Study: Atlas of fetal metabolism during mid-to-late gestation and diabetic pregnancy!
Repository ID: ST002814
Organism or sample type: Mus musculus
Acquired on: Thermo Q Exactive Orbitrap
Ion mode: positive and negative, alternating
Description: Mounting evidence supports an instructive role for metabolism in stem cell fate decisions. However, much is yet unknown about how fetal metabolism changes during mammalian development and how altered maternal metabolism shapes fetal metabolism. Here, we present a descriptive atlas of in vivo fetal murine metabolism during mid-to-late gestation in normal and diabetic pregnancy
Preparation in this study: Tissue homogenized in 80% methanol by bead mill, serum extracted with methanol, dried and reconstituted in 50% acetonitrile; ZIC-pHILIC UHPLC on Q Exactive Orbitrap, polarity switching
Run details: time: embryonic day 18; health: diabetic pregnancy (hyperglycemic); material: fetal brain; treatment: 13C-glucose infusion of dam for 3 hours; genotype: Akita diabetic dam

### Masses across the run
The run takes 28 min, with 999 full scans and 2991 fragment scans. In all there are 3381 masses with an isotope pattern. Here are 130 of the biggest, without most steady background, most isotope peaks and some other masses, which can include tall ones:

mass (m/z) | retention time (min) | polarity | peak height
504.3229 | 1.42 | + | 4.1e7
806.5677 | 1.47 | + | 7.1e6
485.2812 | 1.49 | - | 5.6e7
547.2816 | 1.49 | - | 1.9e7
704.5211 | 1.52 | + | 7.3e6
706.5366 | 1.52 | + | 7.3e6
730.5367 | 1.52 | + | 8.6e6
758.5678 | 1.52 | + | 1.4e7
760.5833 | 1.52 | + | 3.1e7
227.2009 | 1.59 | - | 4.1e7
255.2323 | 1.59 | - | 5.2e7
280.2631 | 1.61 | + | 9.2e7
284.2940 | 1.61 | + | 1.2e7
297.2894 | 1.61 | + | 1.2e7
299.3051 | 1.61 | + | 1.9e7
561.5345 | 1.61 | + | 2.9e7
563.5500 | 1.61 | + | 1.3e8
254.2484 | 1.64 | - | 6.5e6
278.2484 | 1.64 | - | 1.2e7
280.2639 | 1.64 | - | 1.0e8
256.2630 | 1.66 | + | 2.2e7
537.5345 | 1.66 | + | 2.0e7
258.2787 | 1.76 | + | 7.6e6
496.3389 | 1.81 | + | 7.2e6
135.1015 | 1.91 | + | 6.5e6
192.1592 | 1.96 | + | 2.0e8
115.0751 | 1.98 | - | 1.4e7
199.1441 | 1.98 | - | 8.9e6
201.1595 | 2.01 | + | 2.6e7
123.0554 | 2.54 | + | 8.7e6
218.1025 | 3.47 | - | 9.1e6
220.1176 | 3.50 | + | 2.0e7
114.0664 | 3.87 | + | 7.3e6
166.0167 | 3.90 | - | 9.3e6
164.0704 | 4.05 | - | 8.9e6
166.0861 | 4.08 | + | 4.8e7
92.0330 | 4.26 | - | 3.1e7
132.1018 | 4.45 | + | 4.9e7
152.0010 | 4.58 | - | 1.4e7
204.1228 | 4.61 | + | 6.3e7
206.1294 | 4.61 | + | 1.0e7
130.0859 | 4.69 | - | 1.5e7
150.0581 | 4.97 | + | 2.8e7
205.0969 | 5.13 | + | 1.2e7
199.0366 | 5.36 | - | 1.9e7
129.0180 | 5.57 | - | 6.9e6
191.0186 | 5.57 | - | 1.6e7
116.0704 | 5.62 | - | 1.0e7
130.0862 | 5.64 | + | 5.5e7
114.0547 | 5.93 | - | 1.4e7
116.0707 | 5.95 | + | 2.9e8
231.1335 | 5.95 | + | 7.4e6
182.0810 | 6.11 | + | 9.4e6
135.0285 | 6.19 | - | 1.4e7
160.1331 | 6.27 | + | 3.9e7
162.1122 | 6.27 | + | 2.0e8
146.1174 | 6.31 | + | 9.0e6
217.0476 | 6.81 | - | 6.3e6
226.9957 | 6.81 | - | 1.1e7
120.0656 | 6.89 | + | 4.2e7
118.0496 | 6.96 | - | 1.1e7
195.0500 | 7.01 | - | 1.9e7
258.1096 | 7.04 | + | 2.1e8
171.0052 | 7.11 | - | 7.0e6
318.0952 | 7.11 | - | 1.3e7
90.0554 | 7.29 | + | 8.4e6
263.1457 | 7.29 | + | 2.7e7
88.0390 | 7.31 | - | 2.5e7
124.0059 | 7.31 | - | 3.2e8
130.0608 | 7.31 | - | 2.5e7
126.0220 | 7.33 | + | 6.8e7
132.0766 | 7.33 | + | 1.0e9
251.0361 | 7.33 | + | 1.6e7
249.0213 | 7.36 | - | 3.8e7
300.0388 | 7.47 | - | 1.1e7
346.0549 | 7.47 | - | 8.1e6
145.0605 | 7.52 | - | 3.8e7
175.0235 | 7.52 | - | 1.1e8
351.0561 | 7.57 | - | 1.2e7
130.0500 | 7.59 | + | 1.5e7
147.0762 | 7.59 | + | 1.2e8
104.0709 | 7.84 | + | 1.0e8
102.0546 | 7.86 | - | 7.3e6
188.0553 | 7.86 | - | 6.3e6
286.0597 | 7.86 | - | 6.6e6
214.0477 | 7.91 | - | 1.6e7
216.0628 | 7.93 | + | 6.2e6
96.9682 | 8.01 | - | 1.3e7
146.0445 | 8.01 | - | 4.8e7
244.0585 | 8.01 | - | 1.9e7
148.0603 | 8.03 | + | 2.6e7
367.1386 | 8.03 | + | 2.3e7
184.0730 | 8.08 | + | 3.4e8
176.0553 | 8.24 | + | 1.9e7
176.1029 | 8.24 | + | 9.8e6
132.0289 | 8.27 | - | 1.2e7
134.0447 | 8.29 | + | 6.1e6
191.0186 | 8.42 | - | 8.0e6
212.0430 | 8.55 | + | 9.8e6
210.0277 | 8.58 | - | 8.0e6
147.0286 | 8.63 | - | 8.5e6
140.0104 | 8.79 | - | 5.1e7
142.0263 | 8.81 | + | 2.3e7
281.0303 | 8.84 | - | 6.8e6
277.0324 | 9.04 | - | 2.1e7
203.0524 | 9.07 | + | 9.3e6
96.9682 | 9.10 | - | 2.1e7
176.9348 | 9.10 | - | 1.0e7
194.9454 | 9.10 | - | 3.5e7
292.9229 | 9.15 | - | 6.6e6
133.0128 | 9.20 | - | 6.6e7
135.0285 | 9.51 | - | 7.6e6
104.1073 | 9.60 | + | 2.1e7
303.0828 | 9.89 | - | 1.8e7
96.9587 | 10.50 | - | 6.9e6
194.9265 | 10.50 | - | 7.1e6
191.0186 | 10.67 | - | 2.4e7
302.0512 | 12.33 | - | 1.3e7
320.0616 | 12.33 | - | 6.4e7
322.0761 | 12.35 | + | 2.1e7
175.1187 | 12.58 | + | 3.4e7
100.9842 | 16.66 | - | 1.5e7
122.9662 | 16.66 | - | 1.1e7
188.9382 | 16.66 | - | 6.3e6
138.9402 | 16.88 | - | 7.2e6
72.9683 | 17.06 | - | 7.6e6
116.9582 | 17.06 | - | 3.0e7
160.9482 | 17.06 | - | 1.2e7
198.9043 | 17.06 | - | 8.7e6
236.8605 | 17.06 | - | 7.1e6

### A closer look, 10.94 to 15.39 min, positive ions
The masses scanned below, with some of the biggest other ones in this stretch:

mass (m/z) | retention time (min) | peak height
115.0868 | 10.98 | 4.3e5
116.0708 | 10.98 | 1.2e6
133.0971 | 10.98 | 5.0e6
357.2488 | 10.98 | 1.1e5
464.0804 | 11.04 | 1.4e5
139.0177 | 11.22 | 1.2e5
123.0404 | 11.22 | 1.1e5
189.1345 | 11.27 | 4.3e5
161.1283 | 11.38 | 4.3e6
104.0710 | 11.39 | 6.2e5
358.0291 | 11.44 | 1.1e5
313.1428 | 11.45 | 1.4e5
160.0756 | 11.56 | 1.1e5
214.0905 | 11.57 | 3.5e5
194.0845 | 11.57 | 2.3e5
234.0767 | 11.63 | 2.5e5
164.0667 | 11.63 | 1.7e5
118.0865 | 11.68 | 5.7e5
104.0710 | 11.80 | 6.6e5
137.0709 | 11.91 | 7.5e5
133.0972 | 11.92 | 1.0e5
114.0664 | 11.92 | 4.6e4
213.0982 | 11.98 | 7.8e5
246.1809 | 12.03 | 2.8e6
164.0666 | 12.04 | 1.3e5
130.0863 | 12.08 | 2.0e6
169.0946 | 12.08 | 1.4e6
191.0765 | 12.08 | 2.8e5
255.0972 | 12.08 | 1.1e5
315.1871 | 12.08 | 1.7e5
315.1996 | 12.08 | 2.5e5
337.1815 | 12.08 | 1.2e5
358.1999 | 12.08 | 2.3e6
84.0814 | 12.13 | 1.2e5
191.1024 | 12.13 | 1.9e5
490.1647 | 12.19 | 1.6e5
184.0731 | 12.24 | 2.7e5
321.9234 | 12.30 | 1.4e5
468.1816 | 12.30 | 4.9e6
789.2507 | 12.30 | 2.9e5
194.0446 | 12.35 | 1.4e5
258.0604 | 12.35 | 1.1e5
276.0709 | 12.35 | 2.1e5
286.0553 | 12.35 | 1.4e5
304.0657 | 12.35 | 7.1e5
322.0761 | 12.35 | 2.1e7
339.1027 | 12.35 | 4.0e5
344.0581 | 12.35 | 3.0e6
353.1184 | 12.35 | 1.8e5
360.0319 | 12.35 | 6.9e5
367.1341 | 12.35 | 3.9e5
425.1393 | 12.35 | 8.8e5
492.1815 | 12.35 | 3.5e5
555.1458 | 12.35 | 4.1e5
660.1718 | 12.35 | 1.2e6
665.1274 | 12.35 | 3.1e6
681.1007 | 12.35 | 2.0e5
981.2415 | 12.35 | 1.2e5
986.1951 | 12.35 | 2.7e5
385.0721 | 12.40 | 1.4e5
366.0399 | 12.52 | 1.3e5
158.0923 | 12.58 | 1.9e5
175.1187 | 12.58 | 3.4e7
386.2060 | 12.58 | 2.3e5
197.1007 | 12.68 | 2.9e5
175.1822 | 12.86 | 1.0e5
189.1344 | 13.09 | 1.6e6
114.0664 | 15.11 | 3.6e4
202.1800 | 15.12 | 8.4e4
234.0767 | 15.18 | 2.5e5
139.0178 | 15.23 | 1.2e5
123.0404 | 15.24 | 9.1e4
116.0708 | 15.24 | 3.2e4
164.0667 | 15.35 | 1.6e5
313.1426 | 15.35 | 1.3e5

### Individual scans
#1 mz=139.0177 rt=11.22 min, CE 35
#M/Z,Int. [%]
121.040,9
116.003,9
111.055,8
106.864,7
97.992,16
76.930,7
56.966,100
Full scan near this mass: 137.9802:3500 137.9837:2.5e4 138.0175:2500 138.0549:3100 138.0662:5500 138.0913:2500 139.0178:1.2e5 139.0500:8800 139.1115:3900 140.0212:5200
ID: Probably not a sample metabolite as such: calcium adduct ion, CaC4H7N2O+. A better scan would help confirm this. (p = 0.90)

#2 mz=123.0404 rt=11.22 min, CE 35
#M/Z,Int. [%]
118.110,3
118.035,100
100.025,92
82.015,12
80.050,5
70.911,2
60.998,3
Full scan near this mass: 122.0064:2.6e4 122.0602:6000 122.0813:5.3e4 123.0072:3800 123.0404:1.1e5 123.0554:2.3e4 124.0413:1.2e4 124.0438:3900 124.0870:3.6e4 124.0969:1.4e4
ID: Probably not a sample metabolite as such: magnesium adduct ion, MgC4H7N2O+. (p = 0.90)

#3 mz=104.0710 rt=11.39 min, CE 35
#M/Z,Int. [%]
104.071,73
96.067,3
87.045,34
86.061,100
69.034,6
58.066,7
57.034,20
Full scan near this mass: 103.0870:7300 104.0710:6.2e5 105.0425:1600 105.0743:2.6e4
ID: Likely gamma-Aminobutyric acid, NCCCC(=O)O (C4H9NO2, [M+H]+). (p = 0.71).
Peaks:
  57.034 C3H5O+ (CH5NO lost)
  58.066 C3H8N+ (CH2O2 lost)
  69.034 C4H5O+ (H2O + NH3 lost)
  86.061 C4H8NO+ (H2O lost)
  87.045 C4H7O2+ (NH3 lost)
  104.071 C4H10NO2+ precursor
Chance of each structure for C4H9NO2 [M+H]+:
  gamma-Aminobutyric acid, NCCCC(=O)O: 71%
  something else: 29%

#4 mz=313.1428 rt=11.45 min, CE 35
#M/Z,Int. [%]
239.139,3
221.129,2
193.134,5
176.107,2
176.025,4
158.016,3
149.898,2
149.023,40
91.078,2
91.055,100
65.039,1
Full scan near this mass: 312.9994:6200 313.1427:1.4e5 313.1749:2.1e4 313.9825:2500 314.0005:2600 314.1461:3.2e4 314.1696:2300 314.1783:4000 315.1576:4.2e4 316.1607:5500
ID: [M+H]+ of C19H20O4; probably Benzyl butyl phthalate, CCCCOC(=O)c1ccccc1C(=O)OCc1ccccc1 or a near isomer. (p = 0.86). Class: Benzene and substituted derivatives.
Peaks:
  91.055 C7H7+
  149.023 C8H5O3+

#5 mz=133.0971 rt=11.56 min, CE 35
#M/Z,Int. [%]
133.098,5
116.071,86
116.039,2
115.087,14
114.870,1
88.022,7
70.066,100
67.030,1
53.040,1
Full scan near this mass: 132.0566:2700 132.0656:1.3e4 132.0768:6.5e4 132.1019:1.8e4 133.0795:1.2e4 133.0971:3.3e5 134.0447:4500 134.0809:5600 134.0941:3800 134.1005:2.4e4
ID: Likely Ornithine, NCCCC(N)C(=O)O (C5H12N2O2, [M+H]+). (p = 0.83). Class: Carboxylic acids and derivatives.
Peaks:
  70.066 C4H8N+ (CH5NO2 lost)
  115.087 C5H11N2O+ (H2O lost)
  116.071 C5H10NO2+ (NH3 lost)
  133.098 C5H13N2O2+ precursor
Chance of each structure for C5H12N2O2 [M+H]+:
  Ornithine, NCCCC(N)C(=O)O: 83%
  something else: 17%

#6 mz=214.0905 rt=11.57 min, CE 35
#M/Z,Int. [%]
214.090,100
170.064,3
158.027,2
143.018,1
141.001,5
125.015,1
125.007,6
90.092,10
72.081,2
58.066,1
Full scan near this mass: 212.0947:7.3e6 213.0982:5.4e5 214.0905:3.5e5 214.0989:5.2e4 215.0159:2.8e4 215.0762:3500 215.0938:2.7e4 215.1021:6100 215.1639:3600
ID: Tentative composition C7H18NO4S+. What was isolated is the M+2 isotope of that ion.

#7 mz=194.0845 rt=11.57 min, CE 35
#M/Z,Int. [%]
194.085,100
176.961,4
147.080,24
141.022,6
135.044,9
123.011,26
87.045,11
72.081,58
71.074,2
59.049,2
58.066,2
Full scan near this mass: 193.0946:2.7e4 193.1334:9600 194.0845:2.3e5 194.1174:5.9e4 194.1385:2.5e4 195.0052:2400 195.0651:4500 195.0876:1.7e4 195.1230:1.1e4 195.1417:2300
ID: Tentative composition C7H16NO3S+. (p = 0.77).
Peaks:
  72.081 C4H10N+
  87.045 C4H7O2+
  123.011 C3H7O3S+ (C4H9N lost)
  194.085 C7H16NO3S+ precursor

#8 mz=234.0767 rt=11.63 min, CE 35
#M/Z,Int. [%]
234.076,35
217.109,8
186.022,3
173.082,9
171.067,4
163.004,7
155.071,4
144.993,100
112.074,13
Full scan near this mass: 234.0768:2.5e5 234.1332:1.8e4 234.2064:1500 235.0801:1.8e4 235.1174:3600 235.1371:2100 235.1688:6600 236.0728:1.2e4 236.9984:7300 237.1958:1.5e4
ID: [M+Na]+ of C7H17NO4S; best candidate, uncertain: C[N+](C)(CCO)CCCS(=O)(=O)[O-]. (p = 0.59). Class: Organic sulfonic acids and derivatives.
Peaks:
  144.993 C3H6NaO3S+ (C4H11NO lost)
  163.004 C3H8NaO4S+ (C4H9N lost)
  234.076 C7H17NNaO4S+ precursor
Chance of each structure for C7H17NO4S [M+Na]+:
  C[N+](C)(CCO)CCCS(=O)(=O)[O-]: 59%
  something else: 41%

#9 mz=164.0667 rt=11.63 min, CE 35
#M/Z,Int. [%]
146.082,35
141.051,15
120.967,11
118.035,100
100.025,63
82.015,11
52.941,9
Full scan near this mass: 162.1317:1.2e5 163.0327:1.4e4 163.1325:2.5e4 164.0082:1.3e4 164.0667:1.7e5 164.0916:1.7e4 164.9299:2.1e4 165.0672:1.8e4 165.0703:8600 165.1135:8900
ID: Probably not a sample metabolite as such: magnesium adduct ion, MgC6H10N3O+. (p = 0.65)

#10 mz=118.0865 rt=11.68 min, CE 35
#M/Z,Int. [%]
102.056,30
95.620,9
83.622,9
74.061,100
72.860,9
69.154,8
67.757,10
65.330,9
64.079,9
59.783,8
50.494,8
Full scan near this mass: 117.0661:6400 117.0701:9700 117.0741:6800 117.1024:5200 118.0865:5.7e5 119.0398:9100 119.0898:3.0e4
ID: Composition C5H12NO2+; not identified further. (p = 0.97).
Peaks:
  74.061 C3H8NO+ (C2H4O lost)
  102.056 C4H8NO2+ (CH4 lost)

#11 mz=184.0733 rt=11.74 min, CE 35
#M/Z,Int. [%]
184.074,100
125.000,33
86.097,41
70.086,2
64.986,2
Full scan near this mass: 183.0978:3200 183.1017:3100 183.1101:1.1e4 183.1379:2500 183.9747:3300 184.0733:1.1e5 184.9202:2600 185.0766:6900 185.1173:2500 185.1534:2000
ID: Tentative composition C5H15NO4P+. (p = 0.79). Class: Organic phosphoric acids and derivatives.
Peaks:
  86.097 C5H12N+ (H3PO4 lost)
  125.000 C2H6O4P+ (C3H9N lost)
  184.074 C5H15NO4P+ precursor

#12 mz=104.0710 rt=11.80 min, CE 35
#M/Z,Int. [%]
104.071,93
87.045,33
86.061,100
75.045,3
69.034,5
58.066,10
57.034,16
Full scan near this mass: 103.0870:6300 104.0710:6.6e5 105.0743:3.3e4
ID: Likely gamma-Aminobutyric acid, NCCCC(=O)O (C4H9NO2, [M+H]+). (p = 0.71).
Peaks:
  57.034 C3H5O+ (CH5NO lost)
  58.066 C3H8N+ (CH2O2 lost)
  69.034 C4H5O+ (H2O + NH3 lost)
  86.061 C4H8NO+ (H2O lost)
  87.045 C4H7O2+ (NH3 lost)
  104.071 C4H10NO2+ precursor
Chance of each structure for C4H9NO2 [M+H]+:
  gamma-Aminobutyric acid, NCCCC(=O)O: 71%
  something else: 29%

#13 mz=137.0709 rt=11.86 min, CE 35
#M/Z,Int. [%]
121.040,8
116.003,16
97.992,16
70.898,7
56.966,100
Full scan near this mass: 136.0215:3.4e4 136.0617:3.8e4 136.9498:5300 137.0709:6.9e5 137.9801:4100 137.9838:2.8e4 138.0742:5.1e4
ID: Composition C7H9N2O+; not identified further. A better scan would help confirm this. Much of the strong signal is not assigned to this ion.

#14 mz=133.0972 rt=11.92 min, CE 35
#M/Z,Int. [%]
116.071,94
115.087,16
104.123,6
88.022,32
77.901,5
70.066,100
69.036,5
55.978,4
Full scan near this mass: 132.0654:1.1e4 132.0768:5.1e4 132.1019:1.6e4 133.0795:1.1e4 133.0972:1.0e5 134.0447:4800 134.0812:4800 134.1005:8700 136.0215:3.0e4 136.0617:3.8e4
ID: Likely Ornithine, NCCCC(N)C(=O)O (C5H12N2O2, [M+H]+). (p = 0.81).
Peaks:
  70.066 C4H8N+ (CH5NO2 lost)
  115.087 C5H11N2O+ (H2O lost)
  116.071 C5H10NO2+ (NH3 lost)
Chance of each structure for C5H12N2O2 [M+H]+:
  Ornithine, NCCCC(N)C(=O)O: 81%
  something else: 19%

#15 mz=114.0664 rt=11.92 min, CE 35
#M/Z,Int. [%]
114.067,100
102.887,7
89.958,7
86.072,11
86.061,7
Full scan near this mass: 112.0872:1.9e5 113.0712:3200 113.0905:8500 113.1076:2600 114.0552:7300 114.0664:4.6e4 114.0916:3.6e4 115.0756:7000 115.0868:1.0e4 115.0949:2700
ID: Tentative composition C4H8N3O+.

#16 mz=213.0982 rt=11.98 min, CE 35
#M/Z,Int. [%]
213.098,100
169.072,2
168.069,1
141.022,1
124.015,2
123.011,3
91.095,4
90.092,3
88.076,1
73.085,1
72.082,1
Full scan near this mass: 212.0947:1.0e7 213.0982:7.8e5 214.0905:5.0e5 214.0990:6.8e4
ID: Composition C7H18NO4S+; not identified further. What was isolated is the M+1 isotope of that ion.

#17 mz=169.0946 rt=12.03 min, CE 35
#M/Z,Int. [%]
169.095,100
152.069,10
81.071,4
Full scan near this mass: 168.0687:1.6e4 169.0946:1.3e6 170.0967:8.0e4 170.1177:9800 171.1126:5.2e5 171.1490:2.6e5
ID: Composition C6H14N2NaO2+; not identified further. A better scan would help confirm this. (p = 0.96).
Peaks:
  81.071 C6H9+
  152.069 C6H11NNaO2+ (NH3 lost)
  169.095 C6H14N2NaO2+ precursor

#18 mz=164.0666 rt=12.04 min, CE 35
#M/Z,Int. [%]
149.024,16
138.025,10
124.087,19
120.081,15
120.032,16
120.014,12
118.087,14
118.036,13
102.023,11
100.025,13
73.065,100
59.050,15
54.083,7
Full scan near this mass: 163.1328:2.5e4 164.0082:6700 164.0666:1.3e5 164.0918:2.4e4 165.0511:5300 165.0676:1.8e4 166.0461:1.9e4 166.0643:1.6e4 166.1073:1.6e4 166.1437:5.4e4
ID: Probably not a sample metabolite as such: magnesium adduct ion, MgC6H10N3O+. A better scan would help confirm this. (p = 0.85)

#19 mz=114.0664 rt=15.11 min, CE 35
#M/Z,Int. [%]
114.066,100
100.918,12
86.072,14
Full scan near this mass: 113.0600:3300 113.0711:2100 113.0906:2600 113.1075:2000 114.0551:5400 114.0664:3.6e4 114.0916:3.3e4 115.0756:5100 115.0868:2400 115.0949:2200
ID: Tentative composition C4H8N3O+. A better scan would help confirm this. The spectrum may be mixed.

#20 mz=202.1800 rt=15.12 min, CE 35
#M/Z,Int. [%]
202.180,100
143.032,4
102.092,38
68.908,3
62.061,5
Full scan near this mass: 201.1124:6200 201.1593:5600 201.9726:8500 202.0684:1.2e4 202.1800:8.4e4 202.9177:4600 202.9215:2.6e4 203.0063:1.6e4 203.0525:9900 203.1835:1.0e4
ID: Likely 4-Hydroxy-1-(2-hydroxyethyl)-2,2,6,6-tetramethylpiperidine, CC1(C)CC(O)CC(C)(C)N1CCO (C11H23NO2, [M+H]+). (p = 0.77).
Peaks:
  62.061 C2H8NO+
  102.092 C5H12NO+
  202.180 C11H24NO2+ precursor
Chance of each structure for C11H23NO2 [M+H]+:
  4-Hydroxy-1-(2-hydroxyethyl)-2,2,6,6-tetramethylpiperidine, CC1(C)CC(O)CC(C)(C)N1CCO: 77%
  something else: 23%

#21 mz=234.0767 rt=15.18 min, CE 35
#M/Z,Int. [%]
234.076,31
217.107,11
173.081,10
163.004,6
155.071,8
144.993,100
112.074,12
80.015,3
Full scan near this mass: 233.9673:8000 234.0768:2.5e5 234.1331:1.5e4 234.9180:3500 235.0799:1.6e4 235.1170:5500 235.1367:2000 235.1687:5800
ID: [M+Na]+ of C7H17NO4S; best candidate, uncertain: C[N+](C)(CCO)CCCS(=O)(=O)[O-]. (p = 0.59). Class: Organic sulfonic acids and derivatives.
Peaks:
  112.074 C4H11NNaO+
  144.993 C3H6NaO3S+ (C4H11NO lost)
  163.004 C3H8NaO4S+ (C4H9N lost)
  234.076 C7H17NNaO4S+ precursor
Chance of each structure for C7H17NO4S [M+Na]+:
  C[N+](C)(CCO)CCCS(=O)(=O)[O-]: 59%
  something else: 41%

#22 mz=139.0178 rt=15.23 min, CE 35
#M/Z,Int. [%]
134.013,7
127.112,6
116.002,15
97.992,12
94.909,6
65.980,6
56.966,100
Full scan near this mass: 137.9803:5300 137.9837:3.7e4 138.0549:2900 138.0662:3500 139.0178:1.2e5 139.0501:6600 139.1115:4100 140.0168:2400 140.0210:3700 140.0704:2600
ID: Probably not a sample metabolite as such: calcium adduct ion, CaC4H7N2O+. A better scan would help confirm this. (p = 0.90)

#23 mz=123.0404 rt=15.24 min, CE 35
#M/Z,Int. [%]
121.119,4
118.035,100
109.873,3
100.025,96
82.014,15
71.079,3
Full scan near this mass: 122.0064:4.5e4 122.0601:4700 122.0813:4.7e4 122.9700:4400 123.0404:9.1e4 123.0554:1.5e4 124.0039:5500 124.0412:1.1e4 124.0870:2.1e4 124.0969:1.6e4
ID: Probably not a sample metabolite as such: magnesium adduct ion, MgC4H7N2O+. (p = 0.89)

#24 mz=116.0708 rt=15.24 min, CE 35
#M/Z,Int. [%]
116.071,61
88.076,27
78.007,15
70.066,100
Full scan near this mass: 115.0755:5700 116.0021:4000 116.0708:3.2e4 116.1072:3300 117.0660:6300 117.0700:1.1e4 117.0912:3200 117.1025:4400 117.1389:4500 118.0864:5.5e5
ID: Ion C5H10NO2+, likely [M+H]+ of C5H9NO2; structure open. (p = 0.72).
Peaks:
  70.066 C4H8N+ (CH2O2 lost)
  88.076 C4H10NO+ (CO lost)
  116.071 C5H10NO2+ precursor
Chance of each structure for C5H9NO2 [M+H]+:
  Proline, O=C(O)C1CCCN1: 27%
  something else: 73%

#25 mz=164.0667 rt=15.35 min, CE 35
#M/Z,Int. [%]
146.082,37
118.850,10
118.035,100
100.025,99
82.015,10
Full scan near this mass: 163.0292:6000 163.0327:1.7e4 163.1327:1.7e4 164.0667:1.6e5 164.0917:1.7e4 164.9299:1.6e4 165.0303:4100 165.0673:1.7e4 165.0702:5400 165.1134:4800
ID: Probably not a sample metabolite as such: magnesium adduct ion, MgC6H10N3O+. (p = 0.65)

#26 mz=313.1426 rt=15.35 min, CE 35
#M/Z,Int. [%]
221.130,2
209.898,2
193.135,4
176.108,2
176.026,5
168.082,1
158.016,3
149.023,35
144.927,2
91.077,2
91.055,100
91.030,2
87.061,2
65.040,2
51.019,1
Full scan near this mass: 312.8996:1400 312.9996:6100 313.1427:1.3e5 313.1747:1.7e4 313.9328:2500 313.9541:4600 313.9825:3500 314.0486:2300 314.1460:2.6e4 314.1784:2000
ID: [M+H]+ of C19H20O4; probably Benzyl butyl phthalate, CCCCOC(=O)c1ccccc1C(=O)OCc1ccccc1 or a near isomer. (p = 0.86). Class: Benzene and substituted derivatives.
Peaks:
  91.055 C7H7+
  149.023 C8H5O3+

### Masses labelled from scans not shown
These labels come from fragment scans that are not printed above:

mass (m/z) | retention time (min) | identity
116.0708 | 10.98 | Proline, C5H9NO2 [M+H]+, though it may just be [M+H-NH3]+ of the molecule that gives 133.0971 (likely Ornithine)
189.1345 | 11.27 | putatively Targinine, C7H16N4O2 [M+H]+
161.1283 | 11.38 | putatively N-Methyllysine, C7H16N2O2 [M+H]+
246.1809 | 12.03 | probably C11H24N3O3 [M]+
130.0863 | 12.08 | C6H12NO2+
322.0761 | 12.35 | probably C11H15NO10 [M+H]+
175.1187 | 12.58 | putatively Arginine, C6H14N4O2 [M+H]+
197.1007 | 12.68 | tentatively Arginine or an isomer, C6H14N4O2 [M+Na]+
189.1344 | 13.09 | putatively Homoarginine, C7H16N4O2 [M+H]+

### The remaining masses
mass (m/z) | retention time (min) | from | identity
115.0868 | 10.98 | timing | probably [M+H-H2O]+ of the molecule that gives 133.0971 (likely Ornithine)
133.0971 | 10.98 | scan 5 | likely Ornithine, C5H12N2O2 [M+H]+
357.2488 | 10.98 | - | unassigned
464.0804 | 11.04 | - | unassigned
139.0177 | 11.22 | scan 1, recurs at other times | probably a calcium adduct ion (perhaps background, or a peak's tail)
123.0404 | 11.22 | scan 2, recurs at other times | probably a magnesium adduct ion (perhaps background, or a peak's tail)
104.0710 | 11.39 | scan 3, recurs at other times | likely gamma-Aminobutyric acid, C4H9NO2 [M+H]+ (perhaps background, or a peak's tail)
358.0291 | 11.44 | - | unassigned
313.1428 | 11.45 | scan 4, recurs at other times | likely Benzyl butyl phthalate or an isomer, C19H20O4 [M+H]+, usually a lab contaminant (perhaps background, or a peak's tail)
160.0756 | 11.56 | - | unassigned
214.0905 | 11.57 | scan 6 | perhaps an isotope peak of C7H18NO4S+
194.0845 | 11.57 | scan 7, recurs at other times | tentatively C7H16NO3S+ (perhaps background, or a peak's tail)
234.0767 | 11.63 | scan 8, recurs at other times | tentatively C[N+](C)(CCO)CCCS(=O)(=O)[O-], C7H17NO4S [M+Na]+, usually a lab contaminant (perhaps background, or a peak's tail)
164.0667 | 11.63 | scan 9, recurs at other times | probably a magnesium adduct ion (perhaps background, or a peak's tail)
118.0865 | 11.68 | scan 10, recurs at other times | C5H12NO2+ (perhaps background, or a peak's tail)
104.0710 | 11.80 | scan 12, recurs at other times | likely gamma-Aminobutyric acid, C4H9NO2 [M+H]+ (perhaps background, or a peak's tail)
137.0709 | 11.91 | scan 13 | probably C7H9N2O+ (the spectrum may be mixed)
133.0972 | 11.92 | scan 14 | likely Ornithine, C5H12N2O2 [M+H]+
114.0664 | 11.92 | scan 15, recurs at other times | tentatively C4H8N3O+ (perhaps background, or a peak's tail)
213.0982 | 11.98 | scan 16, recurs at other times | perhaps an isotope peak of C7H18NO4S+ (perhaps background, or a peak's tail)
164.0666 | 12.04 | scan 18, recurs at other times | probably a magnesium adduct ion (perhaps background, or a peak's tail)
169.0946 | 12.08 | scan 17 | probably C6H14N2NaO2+, which with 191.0765 and 315.1996 fits [M+Na]+ of C6H14N2O2
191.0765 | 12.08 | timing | probably [M+2Na-H]+ of the molecule that gives 169.0946 (C6H14N2O2)
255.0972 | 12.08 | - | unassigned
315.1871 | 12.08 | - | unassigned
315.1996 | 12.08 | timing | probably [2M+Na]+ of the molecule that gives 169.0946 (C6H14N2O2)
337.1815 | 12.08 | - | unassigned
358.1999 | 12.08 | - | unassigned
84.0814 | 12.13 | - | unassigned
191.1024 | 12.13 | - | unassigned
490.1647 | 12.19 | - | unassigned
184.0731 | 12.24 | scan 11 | tentatively C5H15NO4P+
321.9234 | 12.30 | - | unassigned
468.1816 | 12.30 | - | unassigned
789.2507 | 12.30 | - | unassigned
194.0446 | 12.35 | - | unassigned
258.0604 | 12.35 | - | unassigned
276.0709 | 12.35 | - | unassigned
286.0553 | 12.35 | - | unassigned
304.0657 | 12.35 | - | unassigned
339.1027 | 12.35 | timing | probably [M+NH4]+ of the molecule that gives 322.0761 (C11H15NO10)
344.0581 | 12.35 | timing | probably [M+Na]+ of the molecule that gives 322.0761 (C11H15NO10)
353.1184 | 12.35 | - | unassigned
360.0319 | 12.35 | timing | probably [M+K]+ of the molecule that gives 322.0761 (C11H15NO10)
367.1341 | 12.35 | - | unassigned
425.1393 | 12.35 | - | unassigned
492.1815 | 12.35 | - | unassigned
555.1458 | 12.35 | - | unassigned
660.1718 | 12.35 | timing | probably [2M+NH4]+ of the molecule that gives 322.0761 (C11H15NO10)
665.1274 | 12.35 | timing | probably [2M+Na]+ of the molecule that gives 322.0761 (C11H15NO10)
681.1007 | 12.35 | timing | probably [2M+K]+ of the molecule that gives 322.0761 (C11H15NO10)
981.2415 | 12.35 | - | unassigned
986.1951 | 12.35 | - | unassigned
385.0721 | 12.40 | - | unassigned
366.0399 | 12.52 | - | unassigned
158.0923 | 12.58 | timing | probably [M+H-NH3]+ of the molecule that gives 175.1187 (putatively Arginine)
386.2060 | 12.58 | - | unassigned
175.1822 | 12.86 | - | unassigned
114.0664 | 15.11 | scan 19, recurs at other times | tentatively C4H8N3O+ (the spectrum may be mixed) (perhaps background, or a peak's tail)
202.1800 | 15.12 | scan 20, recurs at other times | likely 4-Hydroxy-1-(2-hydroxyethyl)-2,2,6,6-tetramethylpiperidine, C11H23NO2 [M+H]+, usually a lab contaminant (perhaps background, or a peak's tail)
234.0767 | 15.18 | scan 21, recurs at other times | tentatively C[N+](C)(CCO)CCCS(=O)(=O)[O-], C7H17NO4S [M+Na]+, usually a lab contaminant (perhaps background, or a peak's tail)
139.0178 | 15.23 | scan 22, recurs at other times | probably a calcium adduct ion (perhaps background, or a peak's tail)
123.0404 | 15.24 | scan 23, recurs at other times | probably a magnesium adduct ion (perhaps background, or a peak's tail)
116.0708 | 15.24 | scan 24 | probably C5H9NO2 [M+H]+
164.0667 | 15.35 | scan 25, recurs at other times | probably a magnesium adduct ion (perhaps background, or a peak's tail)
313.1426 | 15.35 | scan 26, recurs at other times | likely Benzyl butyl phthalate or an isomer, C19H20O4 [M+H]+, usually a lab contaminant (perhaps background, or a peak's tail)

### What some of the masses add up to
- At 10.98 min, 2 masses probably come from one molecule, likely Ornithine (C5H12N2O2): 133.0971 [M+H]+ and 115.0868 [M+H-H2O]+.
- At 12.08 min, 3 masses probably come from one molecule, C6H14N2O2: 169.0946 [M+Na]+, 191.0765 [M+2Na-H]+ and 315.1996 [2M+Na]+.
- At 12.35 min, 7 masses probably come from one molecule, C11H15NO10: 322.0761 [M+H]+, 344.0581 [M+Na]+, 339.1027 [M+NH4]+, 360.0319 [M+K]+, 665.1274 [2M+Na]+, 660.1718 [2M+NH4]+ and 681.1007 [2M+K]+.
- At 12.58 min, 2 masses probably come from one molecule, putatively Arginine (C6H14N4O2): 175.1187 [M+H]+ and 158.0923 [M+H-NH3]+.